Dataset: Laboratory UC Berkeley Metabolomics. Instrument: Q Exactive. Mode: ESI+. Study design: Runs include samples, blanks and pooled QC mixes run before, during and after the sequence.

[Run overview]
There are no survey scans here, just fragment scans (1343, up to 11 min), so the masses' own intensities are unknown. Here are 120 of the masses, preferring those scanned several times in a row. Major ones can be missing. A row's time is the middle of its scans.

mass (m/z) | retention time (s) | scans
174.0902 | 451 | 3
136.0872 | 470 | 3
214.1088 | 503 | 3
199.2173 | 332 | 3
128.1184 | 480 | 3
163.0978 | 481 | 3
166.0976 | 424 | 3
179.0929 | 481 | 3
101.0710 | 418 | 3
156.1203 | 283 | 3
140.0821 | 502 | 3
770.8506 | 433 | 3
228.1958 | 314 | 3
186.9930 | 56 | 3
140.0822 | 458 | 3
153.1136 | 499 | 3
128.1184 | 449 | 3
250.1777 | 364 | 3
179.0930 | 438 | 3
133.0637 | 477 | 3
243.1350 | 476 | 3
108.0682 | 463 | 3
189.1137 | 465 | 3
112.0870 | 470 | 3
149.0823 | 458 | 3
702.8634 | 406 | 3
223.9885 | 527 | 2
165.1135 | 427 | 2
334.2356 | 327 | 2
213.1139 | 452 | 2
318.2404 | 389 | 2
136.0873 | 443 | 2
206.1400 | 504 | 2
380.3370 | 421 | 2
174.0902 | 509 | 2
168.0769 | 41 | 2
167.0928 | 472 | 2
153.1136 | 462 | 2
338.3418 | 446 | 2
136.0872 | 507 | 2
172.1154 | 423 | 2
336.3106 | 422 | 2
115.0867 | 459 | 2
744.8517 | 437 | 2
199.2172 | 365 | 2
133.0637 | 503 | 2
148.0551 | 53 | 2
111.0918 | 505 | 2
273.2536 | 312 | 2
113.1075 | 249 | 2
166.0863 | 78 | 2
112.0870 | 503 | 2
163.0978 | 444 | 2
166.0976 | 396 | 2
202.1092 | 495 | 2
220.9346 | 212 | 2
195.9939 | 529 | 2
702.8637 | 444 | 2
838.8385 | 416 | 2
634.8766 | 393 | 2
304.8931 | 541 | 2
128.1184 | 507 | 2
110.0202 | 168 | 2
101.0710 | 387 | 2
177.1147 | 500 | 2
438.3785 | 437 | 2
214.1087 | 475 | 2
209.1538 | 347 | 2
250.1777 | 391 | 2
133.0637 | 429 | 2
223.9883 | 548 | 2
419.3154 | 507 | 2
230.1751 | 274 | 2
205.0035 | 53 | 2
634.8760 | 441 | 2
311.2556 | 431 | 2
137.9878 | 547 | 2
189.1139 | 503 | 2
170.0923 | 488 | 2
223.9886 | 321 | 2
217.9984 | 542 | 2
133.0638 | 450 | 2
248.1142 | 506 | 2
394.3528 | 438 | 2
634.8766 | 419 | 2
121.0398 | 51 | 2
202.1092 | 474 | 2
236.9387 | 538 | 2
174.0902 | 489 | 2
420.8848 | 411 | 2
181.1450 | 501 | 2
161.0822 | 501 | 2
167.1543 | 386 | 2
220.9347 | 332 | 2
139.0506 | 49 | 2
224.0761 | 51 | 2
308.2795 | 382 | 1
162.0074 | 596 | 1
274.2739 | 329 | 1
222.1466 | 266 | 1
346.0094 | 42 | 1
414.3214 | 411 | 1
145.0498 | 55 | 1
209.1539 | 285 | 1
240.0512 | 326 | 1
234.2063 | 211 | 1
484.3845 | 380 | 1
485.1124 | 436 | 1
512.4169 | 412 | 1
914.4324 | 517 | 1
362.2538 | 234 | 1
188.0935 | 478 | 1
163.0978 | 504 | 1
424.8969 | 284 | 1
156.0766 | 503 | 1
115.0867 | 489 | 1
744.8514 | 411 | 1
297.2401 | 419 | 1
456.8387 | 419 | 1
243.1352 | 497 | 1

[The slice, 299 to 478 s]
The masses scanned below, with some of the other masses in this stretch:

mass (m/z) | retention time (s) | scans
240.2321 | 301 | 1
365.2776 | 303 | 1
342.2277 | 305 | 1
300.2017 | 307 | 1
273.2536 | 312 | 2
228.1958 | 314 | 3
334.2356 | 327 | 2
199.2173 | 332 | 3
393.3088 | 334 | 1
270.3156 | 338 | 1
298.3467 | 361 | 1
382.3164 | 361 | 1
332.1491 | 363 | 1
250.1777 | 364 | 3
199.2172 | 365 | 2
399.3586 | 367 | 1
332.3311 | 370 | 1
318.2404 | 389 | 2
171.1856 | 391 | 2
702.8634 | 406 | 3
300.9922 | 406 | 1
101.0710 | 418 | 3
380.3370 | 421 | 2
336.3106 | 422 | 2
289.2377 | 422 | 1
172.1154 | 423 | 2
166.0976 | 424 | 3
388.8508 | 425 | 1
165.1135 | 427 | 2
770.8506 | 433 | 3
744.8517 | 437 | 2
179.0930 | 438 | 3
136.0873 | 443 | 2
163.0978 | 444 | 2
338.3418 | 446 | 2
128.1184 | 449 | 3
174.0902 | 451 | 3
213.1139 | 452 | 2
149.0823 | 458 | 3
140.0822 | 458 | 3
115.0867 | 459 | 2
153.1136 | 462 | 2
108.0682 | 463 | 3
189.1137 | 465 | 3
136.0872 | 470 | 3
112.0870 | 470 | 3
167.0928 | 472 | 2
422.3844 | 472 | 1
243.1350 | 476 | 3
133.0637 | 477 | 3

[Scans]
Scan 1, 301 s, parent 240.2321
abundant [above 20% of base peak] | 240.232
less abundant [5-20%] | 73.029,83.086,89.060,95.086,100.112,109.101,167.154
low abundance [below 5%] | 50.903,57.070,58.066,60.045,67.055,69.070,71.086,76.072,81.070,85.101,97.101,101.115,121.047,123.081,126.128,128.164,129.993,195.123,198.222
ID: Ion C15H30NO+, likely [M+H]+ of C15H29NO; structure open. Confidence 0.73.
Fragment ions: m/z 57.070 C4H9+ (C11H21NO lost); m/z 58.066 C3H8N+ (C12H22O lost); m/z 60.045 C2H6NO+ (C13H24 lost); m/z 67.055 C5H7+ (C10H23NO lost); m/z 69.070 C5H9+ (C10H21NO lost); m/z 71.086 C5H11+ (C10H19NO lost); m/z 81.070 C6H9+ (C9H21NO lost); m/z 83.086 C6H11+ (C9H19NO lost); m/z 85.101 C6H13+ (C9H17NO lost); m/z 95.086 C7H11+ (C8H19NO lost); m/z 97.101 C7H13+ (C8H17NO lost); m/z 100.112 C6H14N+ (C9H16O lost); m/z 109.101 C8H13+ (C7H17NO lost); m/z 123.081 C8H11O+; m/z 126.128 C8H16N+ (C7H14O lost); m/z 198.222 C13H28N+ (C2H2O lost); m/z 240.232 C15H30NO+ precursor

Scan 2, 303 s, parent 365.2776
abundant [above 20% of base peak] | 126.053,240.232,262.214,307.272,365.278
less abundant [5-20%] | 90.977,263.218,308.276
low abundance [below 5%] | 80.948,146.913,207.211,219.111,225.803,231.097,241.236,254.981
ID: Lauramidopropyl betaine, CCCCCCCCCCCC(=O)NCCC[N+](C)(C)CC(=O)[O-] or a close isomer (C19H38N2O3, [M+Na]+). Confidence 0.92. Class: Carboxylic acids and derivatives.
Fragment ions: m/z 126.053 C4H9NNaO2+; m/z 240.232 C15H30NO+ (C4H8NNaO2 lost); m/z 262.214 C15H29NNaO+ (C4H9NO2 lost); m/z 307.272 C17H36N2NaO+ (C2H2O2 lost); m/z 365.278 C19H38N2NaO3+ precursor

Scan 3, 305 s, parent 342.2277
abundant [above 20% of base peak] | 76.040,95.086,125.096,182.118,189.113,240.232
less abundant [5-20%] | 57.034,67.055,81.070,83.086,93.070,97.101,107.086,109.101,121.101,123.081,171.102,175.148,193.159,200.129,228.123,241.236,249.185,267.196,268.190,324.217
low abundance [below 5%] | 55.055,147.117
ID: Level 4: C18H31NO5 | [M+H]+.
Fragment ions: m/z 55.055 C4H7+; m/z 57.034 C3H5O+; m/z 67.055 C5H7+; m/z 76.040 C2H6NO2+; m/z 81.070 C6H9+; m/z 83.086 C6H11+; m/z 93.070 C7H9+; m/z 95.086 C7H11+; m/z 97.101 C7H13+; m/z 107.086 C8H11+; m/z 109.101 C8H13+; m/z 121.101 C9H13+; m/z 123.081 C8H11O+; m/z 125.096 C8H13O+; m/z 147.117 C11H15+ (C7H17NO5 lost); m/z 171.102 C9H15O3+ (C9H17NO2 lost); m/z 175.148 C13H19+ (C5H13NO5 lost); m/z 182.118 C10H16NO2+ (C8H16O3 lost); m/z 189.113 C9H17O4+ (C9H15NO lost); m/z 193.159 C13H21O+ (C5H11NO4 lost); m/z 200.129 C10H18NO3+ (C8H14O2 lost); m/z 228.123 C11H18NO4+ (C7H14O lost); m/z 240.232 C15H30NO+ (C3H2O4 lost); m/z 249.185 C16H25O2+ (C2H7NO3 lost); m/z 267.196 C16H27O3+ (C2H5NO2 lost); m/z 268.190 C15H26NO3+ (C3H6O2 lost); m/z 324.217 C18H30NO4+ (H2O lost)

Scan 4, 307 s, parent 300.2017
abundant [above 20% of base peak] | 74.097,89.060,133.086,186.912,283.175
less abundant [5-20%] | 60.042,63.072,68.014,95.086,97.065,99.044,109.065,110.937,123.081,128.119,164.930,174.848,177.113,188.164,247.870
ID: Composition C12H30NO7+; not identified further. Confidence 0.99. Class: Organooxygen compounds.
Fragment ions: m/z 89.060 C4H9O2+; m/z 95.086 C7H11+; m/z 97.065 C6H9O+; m/z 99.044 C5H7O2+; m/z 109.065 C7H9O+; m/z 123.081 C8H11O+; m/z 133.086 C6H13O3+; m/z 188.164 C10H22NO2+; m/z 283.175 C12H27O7+ (NH3 lost)

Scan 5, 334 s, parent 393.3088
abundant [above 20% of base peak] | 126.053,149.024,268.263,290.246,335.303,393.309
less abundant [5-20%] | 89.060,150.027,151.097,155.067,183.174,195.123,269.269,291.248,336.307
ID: [M+Na]+ of C21H42N2O3; probably Myristamidopropyl betaine, CCCCCCCCCCCCCC(=O)NCCC[N+](C)(C)CC(=O)[O-] or a near isomer. Confidence 0.70. Class: Carboxylic acids and derivatives.
Fragment ions: m/z 126.053 C4H9NNaO2+; m/z 183.174 C12H23O+; m/z 268.263 C17H34NO+ (C4H8NNaO2 lost); m/z 290.246 C17H33NNaO+ (C4H9NO2 lost); m/z 335.303 C19H40N2NaO+ (C2H2O2 lost); m/z 393.309 C21H42N2NaO3+ precursor

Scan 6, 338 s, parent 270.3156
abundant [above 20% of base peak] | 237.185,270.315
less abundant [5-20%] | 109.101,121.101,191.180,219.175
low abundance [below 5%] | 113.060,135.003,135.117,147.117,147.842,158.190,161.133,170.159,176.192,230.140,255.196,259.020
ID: Tentative composition C18H40N+. The call may need more than this one scan.

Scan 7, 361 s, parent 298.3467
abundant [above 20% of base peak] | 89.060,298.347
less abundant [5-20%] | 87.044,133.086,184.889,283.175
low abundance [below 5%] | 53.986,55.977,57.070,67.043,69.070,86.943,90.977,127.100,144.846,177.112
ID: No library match. No formula scored well. Small ions: 89.060 C4H9O2+, 87.044 C4H7O2+, 69.070 C5H9+, 57.070 C4H9+. Commonly read as 89.060 (polyethylene glycol unit), though other structures fit.

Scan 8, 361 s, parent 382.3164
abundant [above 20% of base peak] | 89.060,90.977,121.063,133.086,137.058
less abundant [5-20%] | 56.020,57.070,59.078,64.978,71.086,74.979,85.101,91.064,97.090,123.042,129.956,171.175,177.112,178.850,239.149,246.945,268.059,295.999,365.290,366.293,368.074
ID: Ion C19H44NO6+, likely [M+NH4]+ of C19H40O6; structure open. Confidence 0.96.
Possible structures for C19H40O6 [M+NH4]+ (probability): 3,6,9,12,15-Pentaoxatetracosan-1-ol, CCCCCCCCCOCCOCCOCCOCCOCCO (0.41); CCC(C)CCCCCOCCOCCOCCOCCOCCO (0.12); CC(C)CCCCCCOCCOCCOCCOCCOCCO (0.06); CCCC(C)CCCCOCCOCCOCCOCCOCCO (0.04); CCCCCC(C)CCOCCOCCOCCOCCOCCO (0.03); other (0.34)
Fragment ions: m/z 57.070 C4H9+; m/z 71.086 C5H11+; m/z 85.101 C6H13+; m/z 89.060 C4H9O2+; m/z 133.086 C6H13O3+; m/z 171.175 C11H23O+; m/z 177.112 C8H17O4+; m/z 239.149 C10H23O6+ (C9H21N lost); m/z 365.290 C19H41O6+ (NH3 lost)

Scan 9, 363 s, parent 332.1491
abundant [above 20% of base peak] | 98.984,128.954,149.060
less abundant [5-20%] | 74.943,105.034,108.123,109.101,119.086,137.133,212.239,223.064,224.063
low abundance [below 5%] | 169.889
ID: Tentative composition C18H22NO5+. Confidence 0.84.
Fragment ions: m/z 105.034 C7H5O+; m/z 109.101 C8H13+; m/z 119.086 C9H11+; m/z 137.133 C10H17+ (C8H5NO5 lost); m/z 149.060 C9H9O2+ (C9H13NO3 lost)

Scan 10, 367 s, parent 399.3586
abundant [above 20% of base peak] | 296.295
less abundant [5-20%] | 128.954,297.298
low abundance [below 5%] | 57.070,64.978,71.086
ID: [M+H]+ of C23H46N2O3; probably pendecamaine, CCCCCCCCCCCCCCCC(=O)NCCC[N+](C)(C)CC(=O)[O-] or a near isomer. Confidence 0.79. Class: Carboxylic acids and derivatives.
Fragment ions: m/z 296.295 C19H38NO+ (C4H9NO2 lost)

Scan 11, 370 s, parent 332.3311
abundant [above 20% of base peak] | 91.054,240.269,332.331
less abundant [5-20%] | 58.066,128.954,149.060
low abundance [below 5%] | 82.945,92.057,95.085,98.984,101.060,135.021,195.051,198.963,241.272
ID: Benzyl-dimethyl-tetradecylammonium, CCCCCCCCCCCCCC[N+](C)(C)Cc1ccccc1 or a close isomer (C23H42N, [M]+). Confidence 0.94. Class: Benzene and substituted derivatives.
Fragment ions: m/z 58.066 C3H8N+; m/z 91.054 C7H7+; m/z 240.269 C16H34N+ (C7H8 lost); m/z 332.331 C23H42N+ precursor

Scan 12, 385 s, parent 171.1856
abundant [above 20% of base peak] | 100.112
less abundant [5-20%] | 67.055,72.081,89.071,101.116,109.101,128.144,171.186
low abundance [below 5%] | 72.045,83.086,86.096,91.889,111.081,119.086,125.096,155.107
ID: Ion C10H23N2+, likely [M+H]+ of C10H22N2; structure open. Confidence 0.90.
Fragment ions: m/z 67.055 C5H7+; m/z 72.081 C4H10N+ (C6H13N lost); m/z 100.112 C6H14N+ (C4H9N lost); m/z 128.144 C8H18N+ (C2H5N lost); m/z 171.186 C10H23N2+ precursor

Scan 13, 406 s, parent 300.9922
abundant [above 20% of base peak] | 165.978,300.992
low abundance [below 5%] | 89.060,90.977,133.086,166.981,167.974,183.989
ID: Ion C14H9N2S3+, likely [M+H]+ of C14H8N2S3; structure open. Confidence 0.95.
Possible structures for C14H8N2S3 [M+H]+ (probability): 2-(1,3-benzothiazol-2-ylsulfanyl)-1,3-benzothiazole, c1ccc2sc(Sc3nc4ccccc4s3)nc2c1 (0.23); 1-isothiocyanato-4-(4-isothiocyanatophenyl)sulfanylbenzene, S=C=Nc1ccc(Sc2ccc(N=C=S)cc2)cc1 (0.08); other (0.69)
Fragment ions: m/z 165.978 C7H4NS2+ (C7H5NS lost); m/z 300.992 C14H9N2S3+ precursor

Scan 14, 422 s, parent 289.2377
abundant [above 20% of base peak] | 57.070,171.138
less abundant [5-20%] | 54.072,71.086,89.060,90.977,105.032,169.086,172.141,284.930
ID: Ion C16H33O4+, likely [M+H]+ of C16H32O4; structure open. Confidence 0.95. Class: Fatty Acyls.
Possible structures for C16H32O4 [M+H]+ (probability): 2-(2-butoxyethoxy)ethyl 2-ethylhexanoate, CCCCOCCOCCOC(=O)C(CC)CCCC (0.51); other (0.49)
Fragment ions: m/z 57.070 C4H9+; m/z 71.086 C5H11+; m/z 171.138 C10H19O2+ (C6H14O2 lost)

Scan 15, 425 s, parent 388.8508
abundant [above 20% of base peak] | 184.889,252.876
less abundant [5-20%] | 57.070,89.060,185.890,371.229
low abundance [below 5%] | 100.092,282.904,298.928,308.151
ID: Reads as inorganic or metal-containing ion. Confidence 0.80.

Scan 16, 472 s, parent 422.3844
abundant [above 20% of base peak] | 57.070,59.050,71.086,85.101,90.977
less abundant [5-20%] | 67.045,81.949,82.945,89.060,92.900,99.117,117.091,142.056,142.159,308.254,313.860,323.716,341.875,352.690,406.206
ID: Ion C23H52NO5+, likely [M+NH4]+ of C23H48O5; structure open. Confidence 0.94. Class: Organooxygen compounds.
Possible structures for C23H48O5 [M+NH4]+ (probability): CCCCCCCCCCCCOCC(C)OCC(C)OCC(C)OCCO (in silico) (0.14); CCCCCCCCCCCCOCC(C)OCC(C)OCCOCC(C)O (in silico) (0.03); other (0.83)
Fragment ions: m/z 57.070 C4H9+; m/z 59.050 C3H7O+; m/z 71.086 C5H11+; m/z 85.101 C6H13+; m/z 99.117 C7H15+; m/z 117.091 C6H13O2+

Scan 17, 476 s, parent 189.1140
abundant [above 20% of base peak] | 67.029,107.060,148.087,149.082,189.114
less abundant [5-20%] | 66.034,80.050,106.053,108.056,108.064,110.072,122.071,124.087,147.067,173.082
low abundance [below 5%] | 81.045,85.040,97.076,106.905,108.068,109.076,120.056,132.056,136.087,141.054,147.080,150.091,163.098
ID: Composition C10H13N4+; not identified further. Confidence 0.97.
Fragment ions: m/z 66.034 C4H4N+ (C6H9N3 lost); m/z 67.029 C3H3N2+ (C7H10N2 lost); m/z 80.050 C5H6N+ (C5H7N3 lost); m/z 81.045 C4H5N2+ (C6H8N2 lost); m/z 107.060 C6H7N2+ (C4H6N2 lost); m/z 108.056 C5H6N3+ (C5H7N lost); m/z 110.072 C5H8N3+ (C5H5N lost); m/z 122.071 C6H8N3+ (C4H5N lost); m/z 124.087 C6H10N3+ (C4H3N lost); m/z 147.067 C7H7N4+ (C3H6 lost); m/z 148.087 C8H10N3+ (C2H3N lost); m/z 149.082 C7H9N4+ (C3H4 lost); m/z 163.098 C8H11N4+ (C2H2 lost); m/z 173.082 C9H9N4+ (CH4 lost); m/z 189.114 C10H13N4+ precursor

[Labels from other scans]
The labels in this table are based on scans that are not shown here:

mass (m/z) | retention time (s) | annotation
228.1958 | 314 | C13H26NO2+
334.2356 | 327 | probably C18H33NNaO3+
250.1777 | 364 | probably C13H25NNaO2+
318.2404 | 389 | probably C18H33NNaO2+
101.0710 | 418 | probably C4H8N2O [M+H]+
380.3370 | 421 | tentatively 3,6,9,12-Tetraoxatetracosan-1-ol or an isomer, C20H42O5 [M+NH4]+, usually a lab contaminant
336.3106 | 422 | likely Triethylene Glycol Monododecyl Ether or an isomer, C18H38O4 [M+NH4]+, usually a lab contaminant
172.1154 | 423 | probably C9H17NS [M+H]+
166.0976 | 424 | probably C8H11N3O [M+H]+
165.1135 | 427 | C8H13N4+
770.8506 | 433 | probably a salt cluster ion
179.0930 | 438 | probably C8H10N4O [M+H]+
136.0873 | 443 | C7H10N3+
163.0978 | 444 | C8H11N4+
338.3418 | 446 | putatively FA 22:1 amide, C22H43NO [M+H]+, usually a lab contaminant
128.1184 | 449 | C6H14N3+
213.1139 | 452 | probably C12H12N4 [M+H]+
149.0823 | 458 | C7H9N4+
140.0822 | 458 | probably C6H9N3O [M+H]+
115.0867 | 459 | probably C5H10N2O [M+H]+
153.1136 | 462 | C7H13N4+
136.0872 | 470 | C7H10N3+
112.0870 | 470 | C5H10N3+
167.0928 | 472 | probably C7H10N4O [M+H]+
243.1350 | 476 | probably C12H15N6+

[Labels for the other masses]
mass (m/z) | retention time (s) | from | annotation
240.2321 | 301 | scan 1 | probably C15H29NO [M+H]+
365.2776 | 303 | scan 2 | Lauramidopropyl betaine or an isomer, C19H38N2O3 [M+Na]+, usually a lab contaminant
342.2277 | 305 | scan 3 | probably C18H31NO5 [M+H]+
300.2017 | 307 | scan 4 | C12H30NO7+
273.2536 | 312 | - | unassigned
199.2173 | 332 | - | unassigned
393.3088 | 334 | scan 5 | likely Myristamidopropyl betaine or an isomer, C21H42N2O3 [M+Na]+, usually a lab contaminant
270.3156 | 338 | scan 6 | tentatively C18H40N+
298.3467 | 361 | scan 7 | unassigned
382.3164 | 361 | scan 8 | probably C19H40O6 [M+NH4]+
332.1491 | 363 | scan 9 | tentatively C18H22NO5+
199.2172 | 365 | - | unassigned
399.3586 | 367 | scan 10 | likely pendecamaine or an isomer, C23H46N2O3 [M+H]+, usually a lab contaminant
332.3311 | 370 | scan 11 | Benzyl-dimethyl-tetradecylammonium or an isomer, C23H42N [M]+, usually a lab contaminant
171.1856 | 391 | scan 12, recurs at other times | probably C10H22N2 [M+H]+ (perhaps background, or a peak's tail)
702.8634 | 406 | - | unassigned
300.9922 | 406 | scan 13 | probably C14H8N2S3 [M+H]+
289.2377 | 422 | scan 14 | probably C16H32O4 [M+H]+
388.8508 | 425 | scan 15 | probably an inorganic or metal-containing ion
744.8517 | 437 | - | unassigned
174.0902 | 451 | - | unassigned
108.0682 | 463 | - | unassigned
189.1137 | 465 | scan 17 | C10H13N4+
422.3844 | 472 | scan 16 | probably C23H48O5 [M+NH4]+
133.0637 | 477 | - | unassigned